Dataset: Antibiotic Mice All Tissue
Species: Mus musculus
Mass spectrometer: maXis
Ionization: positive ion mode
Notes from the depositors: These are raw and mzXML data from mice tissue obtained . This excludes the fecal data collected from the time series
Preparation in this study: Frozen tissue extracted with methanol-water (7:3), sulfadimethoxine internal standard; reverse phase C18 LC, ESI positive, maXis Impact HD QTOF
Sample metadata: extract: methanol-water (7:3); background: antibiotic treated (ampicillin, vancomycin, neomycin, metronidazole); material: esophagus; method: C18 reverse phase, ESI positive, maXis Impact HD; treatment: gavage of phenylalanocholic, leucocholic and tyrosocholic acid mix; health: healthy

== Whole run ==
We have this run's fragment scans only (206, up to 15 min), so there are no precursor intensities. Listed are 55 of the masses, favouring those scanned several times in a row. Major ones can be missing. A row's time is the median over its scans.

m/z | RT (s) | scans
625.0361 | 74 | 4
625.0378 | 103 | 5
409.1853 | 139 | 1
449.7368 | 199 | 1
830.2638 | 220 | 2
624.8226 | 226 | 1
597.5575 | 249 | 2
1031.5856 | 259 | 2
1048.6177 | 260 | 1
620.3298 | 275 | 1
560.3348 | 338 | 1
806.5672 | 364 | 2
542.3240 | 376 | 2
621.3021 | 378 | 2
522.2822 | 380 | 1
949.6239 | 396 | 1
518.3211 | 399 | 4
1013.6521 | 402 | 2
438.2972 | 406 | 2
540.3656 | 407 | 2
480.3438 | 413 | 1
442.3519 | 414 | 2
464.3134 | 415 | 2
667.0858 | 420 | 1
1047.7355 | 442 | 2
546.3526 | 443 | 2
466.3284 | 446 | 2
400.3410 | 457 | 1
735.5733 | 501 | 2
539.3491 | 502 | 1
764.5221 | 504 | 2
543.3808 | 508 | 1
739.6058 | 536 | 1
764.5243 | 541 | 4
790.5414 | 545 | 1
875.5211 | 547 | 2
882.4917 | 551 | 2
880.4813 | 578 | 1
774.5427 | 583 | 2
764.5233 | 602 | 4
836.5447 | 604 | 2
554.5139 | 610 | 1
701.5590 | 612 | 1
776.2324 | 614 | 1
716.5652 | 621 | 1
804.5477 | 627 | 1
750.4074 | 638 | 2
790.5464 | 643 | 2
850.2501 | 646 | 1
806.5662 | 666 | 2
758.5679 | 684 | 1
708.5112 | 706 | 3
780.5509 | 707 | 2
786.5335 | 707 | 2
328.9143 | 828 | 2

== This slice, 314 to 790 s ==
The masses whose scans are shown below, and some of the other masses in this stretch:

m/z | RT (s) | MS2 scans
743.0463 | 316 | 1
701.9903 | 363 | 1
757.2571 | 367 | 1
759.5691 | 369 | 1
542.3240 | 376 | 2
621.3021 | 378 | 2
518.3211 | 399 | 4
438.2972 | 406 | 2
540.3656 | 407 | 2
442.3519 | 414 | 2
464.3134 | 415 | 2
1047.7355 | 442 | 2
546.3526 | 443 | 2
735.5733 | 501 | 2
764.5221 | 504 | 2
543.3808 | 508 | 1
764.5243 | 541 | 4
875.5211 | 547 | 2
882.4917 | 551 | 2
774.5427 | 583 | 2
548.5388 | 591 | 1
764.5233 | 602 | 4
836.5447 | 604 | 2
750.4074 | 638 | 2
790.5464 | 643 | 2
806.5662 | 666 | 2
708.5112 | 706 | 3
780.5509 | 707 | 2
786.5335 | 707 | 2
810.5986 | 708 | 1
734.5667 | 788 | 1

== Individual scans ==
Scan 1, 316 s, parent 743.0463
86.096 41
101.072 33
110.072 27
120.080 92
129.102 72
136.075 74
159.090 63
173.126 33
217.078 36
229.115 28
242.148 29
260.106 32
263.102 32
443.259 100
Small ions: 86.096 C5H12N+. Formula: undetermined. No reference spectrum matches.

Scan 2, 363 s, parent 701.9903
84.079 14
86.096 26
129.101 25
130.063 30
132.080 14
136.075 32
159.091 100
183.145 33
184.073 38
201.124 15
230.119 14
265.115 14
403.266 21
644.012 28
Small ions: 159.091 C10H11N2+, 86.096 C5H12N+, 84.079 C5H10N+. Formula: undetermined. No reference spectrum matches.

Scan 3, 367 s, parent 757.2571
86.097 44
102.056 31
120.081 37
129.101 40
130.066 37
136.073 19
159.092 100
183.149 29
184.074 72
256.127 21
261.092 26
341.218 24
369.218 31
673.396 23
Small ions: 130.066 C9H8N+, 120.081 C8H10N+, 102.056 C4H8NO2+, 86.097 C5H12N+. Formula: undetermined. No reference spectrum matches.

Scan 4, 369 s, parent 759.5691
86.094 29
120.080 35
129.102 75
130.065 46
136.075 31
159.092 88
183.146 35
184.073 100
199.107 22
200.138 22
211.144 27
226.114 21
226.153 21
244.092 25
Small ions: 130.065 C9H8N+. Formula: undetermined. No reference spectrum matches.

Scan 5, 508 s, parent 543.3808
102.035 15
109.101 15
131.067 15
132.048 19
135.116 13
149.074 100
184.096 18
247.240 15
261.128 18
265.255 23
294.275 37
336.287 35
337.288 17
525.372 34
Likely formula C29H54N2O5S ([M+H]+, ion C29H55N2O5S+).
Peak assignments: 102.035 C7H4N+; 109.101 C8H13+; 132.048 C5H10NOS+; 135.116 C10H15+; 149.074 C5H13N2OS+; 184.096 C9H14NO3+; 247.240 C18H31+; 336.287 C21H38NO2+; 525.372 C29H53N2O4S+ loss of H2O
Structure candidates for C29H54N2O5S [M+H]+, most likely first: CCCCCCCCC=CCCCCCCCC(=O)SCCNC(=O)CCNC(=O)C(O)C(C)(C)CO (in silico) 0.16; CCCCCCCCC=CCCCCCCCC(=O)NCCSC(=O)CCNC(=O)C(O)C(C)(C)CO 0.05; something else 0.79

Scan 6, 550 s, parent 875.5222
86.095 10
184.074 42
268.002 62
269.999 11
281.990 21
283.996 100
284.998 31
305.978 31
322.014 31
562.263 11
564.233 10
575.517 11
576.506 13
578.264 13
Small ions: 86.095 C5H12N+. Formula: undetermined. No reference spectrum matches.

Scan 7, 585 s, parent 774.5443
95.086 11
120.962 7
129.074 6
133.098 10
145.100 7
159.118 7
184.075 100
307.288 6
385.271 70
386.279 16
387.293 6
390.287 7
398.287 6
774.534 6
Composition C45H77NO7P+; not identified further.
Peak assignments: 95.086 C7H11+; 145.100 C11H13+; 159.118 C12H15+; 386.279 C21H41NO3P+; 774.534 C45H77NO7P+ precursor

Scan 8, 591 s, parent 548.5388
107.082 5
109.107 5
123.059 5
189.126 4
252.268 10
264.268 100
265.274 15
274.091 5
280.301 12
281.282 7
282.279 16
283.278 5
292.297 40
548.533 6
Level 3: Cer 36:1;O2 | C36H71NO3 | [M+H-H2O]+.
Peak assignments: 252.268 C17H34N+; 264.268 C18H34N+; 280.301 C19H38N+; 281.282 C19H37O+; 282.279 C18H36NO+

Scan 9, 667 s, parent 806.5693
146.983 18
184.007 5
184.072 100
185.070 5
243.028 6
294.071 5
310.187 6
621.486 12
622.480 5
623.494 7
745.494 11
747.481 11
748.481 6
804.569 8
Likely formula C46H80NO8P ([M+H]+, ion C46H81NO8P+).
Peak assignments: 146.983 C4H4O4P+; 294.071 C10H17NO7P+

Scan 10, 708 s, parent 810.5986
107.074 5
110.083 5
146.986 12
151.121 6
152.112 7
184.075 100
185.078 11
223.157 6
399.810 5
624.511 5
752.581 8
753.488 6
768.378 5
[M+H]+ of PC 38:4, C46H84NO8P.
Peak assignments: 624.511 C37H71NO4P+

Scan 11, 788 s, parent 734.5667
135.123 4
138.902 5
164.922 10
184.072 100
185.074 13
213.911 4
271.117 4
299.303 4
[M+H]+ of PC 32:0, C40H80NO8P (rule-based lipid annotation).

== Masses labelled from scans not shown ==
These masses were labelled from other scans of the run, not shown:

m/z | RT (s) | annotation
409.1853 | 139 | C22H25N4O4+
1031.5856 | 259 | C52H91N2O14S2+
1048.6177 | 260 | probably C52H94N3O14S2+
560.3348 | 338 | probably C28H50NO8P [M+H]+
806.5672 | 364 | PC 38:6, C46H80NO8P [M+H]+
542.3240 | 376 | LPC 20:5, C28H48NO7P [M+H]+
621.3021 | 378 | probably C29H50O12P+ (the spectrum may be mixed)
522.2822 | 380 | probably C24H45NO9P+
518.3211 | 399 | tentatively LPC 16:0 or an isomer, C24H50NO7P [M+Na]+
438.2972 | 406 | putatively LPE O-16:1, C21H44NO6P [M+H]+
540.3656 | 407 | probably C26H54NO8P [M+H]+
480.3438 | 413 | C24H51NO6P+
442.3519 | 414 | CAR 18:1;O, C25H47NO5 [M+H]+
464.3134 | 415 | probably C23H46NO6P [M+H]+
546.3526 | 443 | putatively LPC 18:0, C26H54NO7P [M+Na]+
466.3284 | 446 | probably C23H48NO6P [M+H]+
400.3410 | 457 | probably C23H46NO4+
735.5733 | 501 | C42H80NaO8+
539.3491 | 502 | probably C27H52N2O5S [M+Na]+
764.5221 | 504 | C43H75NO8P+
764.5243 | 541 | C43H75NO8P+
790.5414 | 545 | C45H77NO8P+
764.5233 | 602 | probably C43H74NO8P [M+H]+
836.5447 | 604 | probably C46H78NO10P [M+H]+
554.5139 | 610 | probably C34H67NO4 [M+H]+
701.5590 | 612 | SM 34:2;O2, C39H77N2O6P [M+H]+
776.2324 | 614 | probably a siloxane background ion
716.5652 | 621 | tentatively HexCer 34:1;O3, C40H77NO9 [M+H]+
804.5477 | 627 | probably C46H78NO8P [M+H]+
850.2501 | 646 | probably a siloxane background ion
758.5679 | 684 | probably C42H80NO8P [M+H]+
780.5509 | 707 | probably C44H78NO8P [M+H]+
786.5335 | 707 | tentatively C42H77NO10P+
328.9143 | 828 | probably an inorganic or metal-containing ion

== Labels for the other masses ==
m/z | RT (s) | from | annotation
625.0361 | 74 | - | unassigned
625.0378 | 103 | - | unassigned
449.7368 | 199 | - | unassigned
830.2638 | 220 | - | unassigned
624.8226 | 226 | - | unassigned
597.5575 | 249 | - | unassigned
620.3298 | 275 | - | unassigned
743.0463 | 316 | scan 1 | unassigned
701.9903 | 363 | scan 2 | unassigned
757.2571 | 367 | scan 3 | unassigned
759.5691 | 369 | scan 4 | unassigned
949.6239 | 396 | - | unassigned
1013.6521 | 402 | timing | probably [2M+Na]+ of the molecule that gives 518.3211 (tentatively LPC 16:0 or an isomer)
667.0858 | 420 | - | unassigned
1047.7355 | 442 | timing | probably [2M+H]+ of the molecule that gives 546.3526 (putatively LPC 18:0)
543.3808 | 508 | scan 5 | probably C29H54N2O5S [M+H]+
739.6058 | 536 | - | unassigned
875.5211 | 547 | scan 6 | unassigned
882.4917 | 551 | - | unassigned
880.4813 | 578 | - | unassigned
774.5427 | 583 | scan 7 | C45H77NO7P+
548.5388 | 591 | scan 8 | Cer 36:1;O2, C36H71NO3 [M+H-H2O]+
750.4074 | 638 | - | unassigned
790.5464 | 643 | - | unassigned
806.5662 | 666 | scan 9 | probably C46H80NO8P [M+H]+
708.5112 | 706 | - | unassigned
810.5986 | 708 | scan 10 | PC 38:4, C46H84NO8P [M+H]+
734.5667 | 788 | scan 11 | PC 32:0, C40H80NO8P [M+H]+

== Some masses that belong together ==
- At 399 s, 2 masses probably come from one molecule, tentatively LPC 16:0 or an isomer (C24H50NO7P): 518.3211 [M+Na]+ and 1013.6521 [2M+Na]+.
- At 443 s, 2 masses probably come from one molecule, putatively LPC 18:0 (C26H54NO7P): 546.3526 [M+Na]+ and 1047.7355 [2M+H]+.